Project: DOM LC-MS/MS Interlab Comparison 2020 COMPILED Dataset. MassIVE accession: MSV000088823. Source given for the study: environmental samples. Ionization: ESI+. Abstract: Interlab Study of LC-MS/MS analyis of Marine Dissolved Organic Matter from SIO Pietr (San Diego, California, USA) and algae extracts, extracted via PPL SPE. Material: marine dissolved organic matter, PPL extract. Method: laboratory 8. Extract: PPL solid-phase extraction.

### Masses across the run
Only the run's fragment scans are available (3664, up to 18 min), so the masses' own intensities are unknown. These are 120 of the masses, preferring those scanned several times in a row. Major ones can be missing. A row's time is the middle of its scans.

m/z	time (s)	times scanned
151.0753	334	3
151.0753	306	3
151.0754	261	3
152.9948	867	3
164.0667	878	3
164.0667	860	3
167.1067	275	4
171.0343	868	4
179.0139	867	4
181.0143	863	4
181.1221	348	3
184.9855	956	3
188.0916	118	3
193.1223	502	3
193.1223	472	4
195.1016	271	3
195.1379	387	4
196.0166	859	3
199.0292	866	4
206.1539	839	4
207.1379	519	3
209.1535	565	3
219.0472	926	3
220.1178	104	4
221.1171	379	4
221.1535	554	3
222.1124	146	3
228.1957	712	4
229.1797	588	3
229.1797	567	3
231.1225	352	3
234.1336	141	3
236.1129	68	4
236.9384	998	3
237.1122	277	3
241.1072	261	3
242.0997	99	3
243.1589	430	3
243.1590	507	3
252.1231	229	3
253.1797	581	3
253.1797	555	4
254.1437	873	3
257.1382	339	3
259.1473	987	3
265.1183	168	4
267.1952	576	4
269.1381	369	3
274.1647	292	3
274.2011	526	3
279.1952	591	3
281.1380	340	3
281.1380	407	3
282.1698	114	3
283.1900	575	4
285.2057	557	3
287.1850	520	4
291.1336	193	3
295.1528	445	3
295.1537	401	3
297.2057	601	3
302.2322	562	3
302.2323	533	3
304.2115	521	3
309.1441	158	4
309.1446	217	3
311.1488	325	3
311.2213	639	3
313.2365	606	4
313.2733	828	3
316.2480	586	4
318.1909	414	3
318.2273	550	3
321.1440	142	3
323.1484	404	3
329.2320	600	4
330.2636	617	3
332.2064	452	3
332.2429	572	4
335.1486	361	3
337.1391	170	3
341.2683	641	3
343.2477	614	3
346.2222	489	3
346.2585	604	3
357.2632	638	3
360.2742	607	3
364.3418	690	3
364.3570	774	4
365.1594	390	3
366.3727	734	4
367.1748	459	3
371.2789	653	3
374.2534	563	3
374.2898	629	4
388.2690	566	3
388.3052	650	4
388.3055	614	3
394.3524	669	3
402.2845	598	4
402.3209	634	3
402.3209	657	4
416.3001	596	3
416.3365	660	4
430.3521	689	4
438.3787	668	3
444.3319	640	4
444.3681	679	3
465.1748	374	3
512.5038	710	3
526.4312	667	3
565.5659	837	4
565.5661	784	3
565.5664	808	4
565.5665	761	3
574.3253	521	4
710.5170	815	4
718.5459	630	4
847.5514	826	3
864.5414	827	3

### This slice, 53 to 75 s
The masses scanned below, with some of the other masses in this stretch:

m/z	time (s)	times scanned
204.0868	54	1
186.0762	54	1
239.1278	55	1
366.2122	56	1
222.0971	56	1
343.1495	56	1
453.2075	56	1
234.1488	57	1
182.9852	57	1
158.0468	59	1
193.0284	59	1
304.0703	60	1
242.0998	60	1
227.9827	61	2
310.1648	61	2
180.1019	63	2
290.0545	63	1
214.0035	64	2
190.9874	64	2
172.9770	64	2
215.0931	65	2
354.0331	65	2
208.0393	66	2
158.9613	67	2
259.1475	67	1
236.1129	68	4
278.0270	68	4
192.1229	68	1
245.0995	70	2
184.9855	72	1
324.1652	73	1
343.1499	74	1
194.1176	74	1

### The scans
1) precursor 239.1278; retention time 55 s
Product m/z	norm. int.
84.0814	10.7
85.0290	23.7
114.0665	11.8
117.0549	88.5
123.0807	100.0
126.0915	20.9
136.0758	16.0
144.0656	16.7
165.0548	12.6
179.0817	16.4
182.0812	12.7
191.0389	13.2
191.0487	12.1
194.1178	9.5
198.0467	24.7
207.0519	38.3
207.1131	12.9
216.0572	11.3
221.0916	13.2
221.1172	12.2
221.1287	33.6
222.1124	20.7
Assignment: Losses from the precursor: H2O to 221.1172. Low-mass fragments fit 123.0807 C8H11O+, 117.0549 C5H9O3+, 85.0290 C4H5O2+, 84.0814 C5H10N+.

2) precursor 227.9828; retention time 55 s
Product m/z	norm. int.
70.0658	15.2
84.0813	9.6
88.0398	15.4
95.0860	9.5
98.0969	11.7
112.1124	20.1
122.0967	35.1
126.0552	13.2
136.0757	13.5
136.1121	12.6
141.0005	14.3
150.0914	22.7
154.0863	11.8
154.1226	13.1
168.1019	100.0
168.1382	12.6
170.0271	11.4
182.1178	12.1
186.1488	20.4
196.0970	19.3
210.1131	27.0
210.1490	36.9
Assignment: Reads as inorganic or metal-containing ion. This scan alone may not settle the call.

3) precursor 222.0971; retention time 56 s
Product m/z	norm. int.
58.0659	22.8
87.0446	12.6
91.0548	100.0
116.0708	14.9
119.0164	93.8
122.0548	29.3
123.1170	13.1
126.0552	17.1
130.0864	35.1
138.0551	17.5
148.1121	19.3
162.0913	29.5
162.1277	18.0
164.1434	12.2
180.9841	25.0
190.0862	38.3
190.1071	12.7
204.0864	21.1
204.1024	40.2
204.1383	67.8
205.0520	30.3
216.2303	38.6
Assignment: Ion C8H16NO6+, likely [M+H]+ of C8H15NO6; structure open.

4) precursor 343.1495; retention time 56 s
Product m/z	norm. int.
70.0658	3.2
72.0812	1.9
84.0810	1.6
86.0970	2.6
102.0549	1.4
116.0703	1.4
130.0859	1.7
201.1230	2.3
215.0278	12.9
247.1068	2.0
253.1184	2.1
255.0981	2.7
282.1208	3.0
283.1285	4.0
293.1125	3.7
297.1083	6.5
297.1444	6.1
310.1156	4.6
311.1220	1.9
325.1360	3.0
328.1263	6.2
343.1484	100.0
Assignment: Losses from the precursor: CH2O2 to 297.1444, C2H6O to 297.1083, C2H4O2 to 283.1285. Low-mass fragments fit 102.0549 C4H8NO2+, 86.0970 C5H12N+, 84.0810 C5H10N+, 72.0812 C4H10N+, 70.0658 C4H8N+. Often a marker: 86.0970 (leucine or isoleucine immonium), 70.0658 (proline immonium); isomers are possible.

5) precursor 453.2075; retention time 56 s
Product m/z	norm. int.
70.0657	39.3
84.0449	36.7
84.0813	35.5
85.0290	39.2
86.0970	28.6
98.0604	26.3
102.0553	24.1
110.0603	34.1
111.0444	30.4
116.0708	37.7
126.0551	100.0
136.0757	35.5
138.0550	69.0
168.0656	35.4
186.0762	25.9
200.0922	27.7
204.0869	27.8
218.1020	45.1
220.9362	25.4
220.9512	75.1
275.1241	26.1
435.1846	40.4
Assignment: Ion C18H33N2O11+, likely [M+H]+ of C18H32N2O11; structure open. Class: Organooxygen compounds.
Chance of each structure for C18H32N2O11 [M+H]+:
10% COC1OC(CO)C(OC2OC(CO)C(OC)C(O)C2NC(C)=O)C(O)C1NC(C)=O
90% none of these
Peaks:
275.1241 = C11H19N2O6+
218.1020 = C9H16NO5+
204.0869 = C8H14NO5+
200.0922 = C9H14NO4+
186.0762 = C8H12NO4+
168.0656 = C8H10NO3+
138.0550 = C7H8NO2+
136.0757 = C8H10NO+
126.0551 = C6H8NO2+
116.0708 = C5H10NO2+
111.0444 = C6H7O2+
110.0603 = C6H8NO+
102.0553 = C4H8NO2+
98.0604 = C5H8NO+
86.0970 = C5H12N+
85.0290 = C4H5O2+
84.0813 = C5H10N+
84.0449 = C4H6NO+
70.0657 = C4H8N+

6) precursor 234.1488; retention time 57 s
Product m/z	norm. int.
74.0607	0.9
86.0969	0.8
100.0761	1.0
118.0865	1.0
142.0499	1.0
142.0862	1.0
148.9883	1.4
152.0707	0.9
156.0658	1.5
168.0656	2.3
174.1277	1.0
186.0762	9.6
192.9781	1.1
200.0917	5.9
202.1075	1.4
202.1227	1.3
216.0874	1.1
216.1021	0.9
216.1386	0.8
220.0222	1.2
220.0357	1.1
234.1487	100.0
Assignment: Tentative composition C14H20NO2+.

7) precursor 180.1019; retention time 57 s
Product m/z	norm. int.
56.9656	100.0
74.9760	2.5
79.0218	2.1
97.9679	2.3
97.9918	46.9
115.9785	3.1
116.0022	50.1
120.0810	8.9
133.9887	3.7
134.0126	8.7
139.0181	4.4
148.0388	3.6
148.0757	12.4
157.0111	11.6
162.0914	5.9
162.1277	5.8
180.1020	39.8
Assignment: Ion C10H14NO2+, likely [M+H]+ of C10H13NO2; structure open. Much of the strong signal is not assigned to this ion.

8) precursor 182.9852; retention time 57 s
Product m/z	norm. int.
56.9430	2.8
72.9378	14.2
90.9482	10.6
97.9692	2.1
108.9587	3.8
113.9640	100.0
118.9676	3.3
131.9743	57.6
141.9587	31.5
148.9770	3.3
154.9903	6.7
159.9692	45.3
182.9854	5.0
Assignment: Reads as inorganic or metal-containing ion.

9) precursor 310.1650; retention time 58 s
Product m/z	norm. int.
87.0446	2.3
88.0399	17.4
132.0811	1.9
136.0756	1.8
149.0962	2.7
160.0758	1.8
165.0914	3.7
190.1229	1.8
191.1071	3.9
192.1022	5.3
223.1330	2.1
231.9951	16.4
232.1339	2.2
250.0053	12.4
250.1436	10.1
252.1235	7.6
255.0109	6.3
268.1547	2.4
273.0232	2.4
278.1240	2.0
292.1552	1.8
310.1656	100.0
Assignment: Ion formula C16H24NO5+; adduct and structure open. This scan alone may not settle the call.
Peaks:
310.1656 = C16H24NO5+ precursor
292.1552 = C16H22NO4+ (H2O lost)
268.1547 = C14H22NO4+ (C2H2O lost)
252.1235 = C13H18NO4+ (C3H6O lost)
250.1436 = C14H20NO3+ (C2H4O2 lost)
232.1339 = C14H18NO2+ (C2H6O3 lost)
223.1330 = C13H19O3+ (C3H5NO2 lost)
192.1022 = C11H14NO2+
191.1071 = C12H15O2+
190.1229 = C12H16NO+
165.0914 = C10H13O2+
160.0758 = C10H10NO+
149.0962 = C10H13O+
136.0756 = C8H10NO+
132.0811 = C9H10N+
88.0399 = C3H6NO2+
87.0446 = C4H7O2+

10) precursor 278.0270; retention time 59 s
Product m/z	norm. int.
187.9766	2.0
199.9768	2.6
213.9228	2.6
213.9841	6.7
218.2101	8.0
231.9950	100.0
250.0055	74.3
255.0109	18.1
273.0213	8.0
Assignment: Reads as metal adduct ion.

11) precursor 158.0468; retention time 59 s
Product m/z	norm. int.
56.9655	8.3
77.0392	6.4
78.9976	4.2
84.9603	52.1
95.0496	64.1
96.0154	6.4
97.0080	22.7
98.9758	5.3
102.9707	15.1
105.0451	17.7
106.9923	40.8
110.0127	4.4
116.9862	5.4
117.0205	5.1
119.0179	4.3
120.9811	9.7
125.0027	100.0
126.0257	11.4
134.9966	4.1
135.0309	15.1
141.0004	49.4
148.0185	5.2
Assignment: Low-mass fragments fit 105.0451 C6H5N2+, 95.0496 C6H7O+, 77.0392 C6H5+.

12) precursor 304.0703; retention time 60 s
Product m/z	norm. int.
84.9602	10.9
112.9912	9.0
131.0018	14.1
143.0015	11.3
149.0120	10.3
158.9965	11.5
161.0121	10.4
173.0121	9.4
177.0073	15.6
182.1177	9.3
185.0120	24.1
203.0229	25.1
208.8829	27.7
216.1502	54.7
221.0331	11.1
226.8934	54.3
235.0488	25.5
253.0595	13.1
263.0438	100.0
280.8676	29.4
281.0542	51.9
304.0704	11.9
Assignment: Reads as metal adduct ion.

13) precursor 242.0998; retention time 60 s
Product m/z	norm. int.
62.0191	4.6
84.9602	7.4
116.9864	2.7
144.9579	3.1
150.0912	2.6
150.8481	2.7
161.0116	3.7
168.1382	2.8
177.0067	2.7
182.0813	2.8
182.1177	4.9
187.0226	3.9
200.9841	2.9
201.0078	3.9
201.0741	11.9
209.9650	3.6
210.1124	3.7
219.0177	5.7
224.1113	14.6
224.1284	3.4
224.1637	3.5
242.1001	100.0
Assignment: Ion formula C9H17NNaO5+; adduct and structure open. Another ion of the same compound would help confirm this.

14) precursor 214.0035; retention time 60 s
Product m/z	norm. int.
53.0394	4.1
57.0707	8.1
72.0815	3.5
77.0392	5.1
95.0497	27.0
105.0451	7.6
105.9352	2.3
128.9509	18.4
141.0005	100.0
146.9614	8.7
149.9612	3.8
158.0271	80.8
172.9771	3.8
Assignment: Reads as inorganic or metal-containing ion. This scan alone may not settle the call.

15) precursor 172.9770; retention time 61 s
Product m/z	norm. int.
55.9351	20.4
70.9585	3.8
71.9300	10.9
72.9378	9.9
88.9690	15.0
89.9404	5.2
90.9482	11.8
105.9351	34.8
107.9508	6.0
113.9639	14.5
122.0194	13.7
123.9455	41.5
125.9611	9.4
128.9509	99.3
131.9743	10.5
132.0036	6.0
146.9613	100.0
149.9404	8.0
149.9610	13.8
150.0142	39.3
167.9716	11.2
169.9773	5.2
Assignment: Reads as inorganic or metal-containing ion.

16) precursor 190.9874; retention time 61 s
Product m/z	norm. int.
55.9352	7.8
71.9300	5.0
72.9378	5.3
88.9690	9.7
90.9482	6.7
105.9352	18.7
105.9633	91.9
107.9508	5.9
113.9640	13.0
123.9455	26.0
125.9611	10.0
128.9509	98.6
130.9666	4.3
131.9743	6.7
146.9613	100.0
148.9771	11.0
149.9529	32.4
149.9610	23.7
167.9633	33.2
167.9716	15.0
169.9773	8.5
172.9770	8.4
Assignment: Reads as inorganic or metal-containing ion.

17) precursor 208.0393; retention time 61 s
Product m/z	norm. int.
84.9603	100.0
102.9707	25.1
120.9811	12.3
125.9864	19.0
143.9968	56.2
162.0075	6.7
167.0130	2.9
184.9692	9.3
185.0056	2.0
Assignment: Likely calcium adduct ion: CaC7H10N3O2+.

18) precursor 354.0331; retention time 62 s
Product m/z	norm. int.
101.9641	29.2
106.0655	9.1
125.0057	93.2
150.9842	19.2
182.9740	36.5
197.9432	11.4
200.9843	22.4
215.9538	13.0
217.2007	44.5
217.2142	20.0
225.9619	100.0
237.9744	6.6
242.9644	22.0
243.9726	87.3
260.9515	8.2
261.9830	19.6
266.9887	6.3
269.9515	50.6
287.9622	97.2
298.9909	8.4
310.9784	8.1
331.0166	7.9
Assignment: Reads as inorganic or metal-containing ion.

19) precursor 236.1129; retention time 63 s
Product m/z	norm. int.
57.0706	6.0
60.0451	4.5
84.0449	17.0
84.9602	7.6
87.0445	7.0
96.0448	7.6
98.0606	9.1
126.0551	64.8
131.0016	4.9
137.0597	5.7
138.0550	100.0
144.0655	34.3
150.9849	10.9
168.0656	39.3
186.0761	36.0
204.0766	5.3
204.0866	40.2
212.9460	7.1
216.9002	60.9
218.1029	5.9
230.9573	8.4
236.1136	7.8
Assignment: Likely Methyl 2-acetamido-2-deoxy-glucopyranoside, COC1OC(CO)C(O)C(O)C1NC(C)=O or a close isomer (C9H17NO6, [M+H]+). Class: Organooxygen compounds.
Peaks:
236.1136 = C9H18NO6+ precursor
218.1029 = C9H16NO5+ (H2O lost)
204.0866 = C8H14NO5+ (CH4O lost)
186.0761 = C8H12NO4+
168.0656 = C8H10NO3+
144.0655 = C6H10NO3+ (C3H8O3 lost)
138.0550 = C7H8NO2+
137.0597 = C8H9O2+
126.0551 = C6H8NO2+
98.0606 = C5H8NO+
96.0448 = C5H6NO+
87.0445 = C4H7O2+
84.0449 = C4H6NO+
60.0451 = C2H6NO+
57.0706 = C4H9+

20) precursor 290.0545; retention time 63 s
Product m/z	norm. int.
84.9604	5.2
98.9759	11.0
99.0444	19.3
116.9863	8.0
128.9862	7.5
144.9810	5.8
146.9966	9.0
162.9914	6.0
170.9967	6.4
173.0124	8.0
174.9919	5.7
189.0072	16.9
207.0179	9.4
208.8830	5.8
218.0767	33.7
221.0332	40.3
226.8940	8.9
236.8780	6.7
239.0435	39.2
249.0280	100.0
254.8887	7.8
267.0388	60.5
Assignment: Reads as metal adduct ion.

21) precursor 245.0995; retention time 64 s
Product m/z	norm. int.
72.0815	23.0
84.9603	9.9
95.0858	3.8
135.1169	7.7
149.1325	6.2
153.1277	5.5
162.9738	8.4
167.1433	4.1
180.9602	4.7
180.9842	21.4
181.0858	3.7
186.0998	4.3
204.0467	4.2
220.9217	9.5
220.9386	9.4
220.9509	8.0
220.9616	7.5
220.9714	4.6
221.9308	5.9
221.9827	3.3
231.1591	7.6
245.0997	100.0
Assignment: Tentative composition C9H18NaO6+. The call may need more than this one scan.

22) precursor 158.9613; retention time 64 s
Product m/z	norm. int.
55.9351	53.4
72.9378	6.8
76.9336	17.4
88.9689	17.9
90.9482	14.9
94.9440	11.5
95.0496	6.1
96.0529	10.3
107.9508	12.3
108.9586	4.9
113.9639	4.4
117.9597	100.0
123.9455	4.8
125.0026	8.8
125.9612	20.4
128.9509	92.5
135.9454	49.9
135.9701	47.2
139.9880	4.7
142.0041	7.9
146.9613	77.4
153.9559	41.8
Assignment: Reads as salt cluster ion.

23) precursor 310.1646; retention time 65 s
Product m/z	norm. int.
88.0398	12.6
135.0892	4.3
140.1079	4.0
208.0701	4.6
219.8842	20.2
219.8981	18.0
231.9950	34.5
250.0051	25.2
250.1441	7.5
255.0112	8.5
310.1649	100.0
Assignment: Ion formula C16H24NO5+; adduct and structure open. This scan alone may not settle the call.

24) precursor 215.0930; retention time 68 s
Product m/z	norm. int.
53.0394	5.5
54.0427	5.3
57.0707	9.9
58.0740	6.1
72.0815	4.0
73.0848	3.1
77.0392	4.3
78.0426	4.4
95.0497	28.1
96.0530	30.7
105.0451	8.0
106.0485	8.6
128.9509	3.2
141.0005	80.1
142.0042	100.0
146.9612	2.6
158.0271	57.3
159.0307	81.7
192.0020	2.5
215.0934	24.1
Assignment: Losses from the precursor: C4H8 to 159.0307. Low-mass fragments fit 105.0451 C6H5N2+, 95.0497 C6H7O+.

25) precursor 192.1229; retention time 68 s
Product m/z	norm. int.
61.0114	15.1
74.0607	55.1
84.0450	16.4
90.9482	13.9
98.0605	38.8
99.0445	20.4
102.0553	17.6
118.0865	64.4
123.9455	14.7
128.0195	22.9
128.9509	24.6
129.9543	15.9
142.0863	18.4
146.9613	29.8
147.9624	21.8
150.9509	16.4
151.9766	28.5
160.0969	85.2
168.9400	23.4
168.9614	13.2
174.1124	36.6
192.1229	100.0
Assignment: Ion C8H18NO4+, likely [M+H]+ of C8H17NO4; structure open.
Chance of each structure for C8H17NO4 [M+H]+:
9% Mycaminose, CC(O)C(O)C(C(O)C=O)N(C)C
4% 4-(dimethylamino)-2-methoxyoxane-3,5-diol, COC1OCC(O)C(N(C)C)C1O
87% none of these
Peaks:
192.1229 = C8H18NO4+ precursor
174.1124 = C8H16NO3+ (H2O lost)
160.0969 = C7H14NO3+ (CH4O lost)
142.0863 = C7H12NO2+
118.0865 = C5H12NO2+ (C3H6O2 lost)
102.0553 = C4H8NO2+ (C4H10O2 lost)
99.0445 = C5H7O2+
98.0605 = C5H8NO+
84.0450 = C4H6NO+
74.0607 = C3H8NO+

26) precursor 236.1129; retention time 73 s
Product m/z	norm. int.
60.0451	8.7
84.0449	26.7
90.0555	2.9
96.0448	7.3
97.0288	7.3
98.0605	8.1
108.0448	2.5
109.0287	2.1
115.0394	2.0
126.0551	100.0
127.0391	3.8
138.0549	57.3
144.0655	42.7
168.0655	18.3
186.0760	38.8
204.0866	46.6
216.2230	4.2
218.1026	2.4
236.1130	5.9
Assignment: Likely Methyl 2-acetamido-2-deoxy-glucopyranoside, COC1OC(CO)C(O)C(O)C1NC(C)=O or a close isomer (C9H17NO6, [M+H]+). Class: Organooxygen compounds.
Peaks:
236.1130 = C9H18NO6+ precursor
204.0866 = C8H14NO5+ (CH4O lost)
186.0760 = C8H12NO4+
168.0655 = C8H10NO3+
144.0655 = C6H10NO3+ (C3H8O3 lost)
138.0549 = C7H8NO2+
126.0551 = C6H8NO2+
98.0605 = C5H8NO+
97.0288 = C5H5O2+
96.0448 = C5H6NO+
84.0449 = C4H6NO+
60.0451 = C2H6NO+

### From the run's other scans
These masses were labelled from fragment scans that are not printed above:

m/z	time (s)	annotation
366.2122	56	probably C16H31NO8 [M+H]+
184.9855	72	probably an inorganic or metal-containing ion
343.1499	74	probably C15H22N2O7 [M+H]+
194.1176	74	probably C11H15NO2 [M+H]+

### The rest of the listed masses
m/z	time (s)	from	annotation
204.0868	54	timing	probably [M+H-H2O]+ of the molecule that gives 222.0971 (C8H15NO6)
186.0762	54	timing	probably [M+H-2H2O]+ of the molecule that gives 222.0971 (C8H15NO6)
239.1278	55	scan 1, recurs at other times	no label (perhaps background, or a peak's tail)
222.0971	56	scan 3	probably C8H15NO6 [M+H]+
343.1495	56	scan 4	no label
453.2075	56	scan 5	probably C18H32N2O11 [M+H]+
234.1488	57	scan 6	tentatively C14H20NO2+
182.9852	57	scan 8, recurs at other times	probably an inorganic or metal-containing ion (perhaps background, or a peak's tail)
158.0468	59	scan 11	no label
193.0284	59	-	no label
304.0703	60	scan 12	probably a metal adduct ion
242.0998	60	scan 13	probably C9H17NNaO5+
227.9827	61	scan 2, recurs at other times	probably an inorganic or metal-containing ion (perhaps background, or a peak's tail)
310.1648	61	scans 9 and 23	probably C16H24NO5+
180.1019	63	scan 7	probably C10H13NO2 [M+H]+ (the spectrum may be mixed)
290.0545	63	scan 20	probably a metal adduct ion
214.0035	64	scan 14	probably an inorganic or metal-containing ion
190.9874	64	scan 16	probably an inorganic or metal-containing ion
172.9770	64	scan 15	probably an inorganic or metal-containing ion
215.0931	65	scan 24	no label
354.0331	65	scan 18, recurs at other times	probably an inorganic or metal-containing ion (perhaps background, or a peak's tail)
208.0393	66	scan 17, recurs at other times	probably a calcium adduct ion (perhaps background, or a peak's tail)
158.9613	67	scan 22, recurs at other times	probably a salt cluster ion (perhaps background, or a peak's tail)
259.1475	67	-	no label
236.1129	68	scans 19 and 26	likely Methyl 2-acetamido-2-deoxy-glucopyranoside or an isomer, C9H17NO6 [M+H]+
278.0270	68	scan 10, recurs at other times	probably a metal adduct ion (perhaps background, or a peak's tail)
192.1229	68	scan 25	probably C8H17NO4 [M+H]+
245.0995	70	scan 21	tentatively C9H18NaO6+
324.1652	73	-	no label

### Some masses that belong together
- At 56 s, 3 masses probably come from one molecule, C8H15NO6: 222.0971 [M+H]+, 204.0868 [M+H-H2O]+ and 186.0762 [M+H-2H2O]+.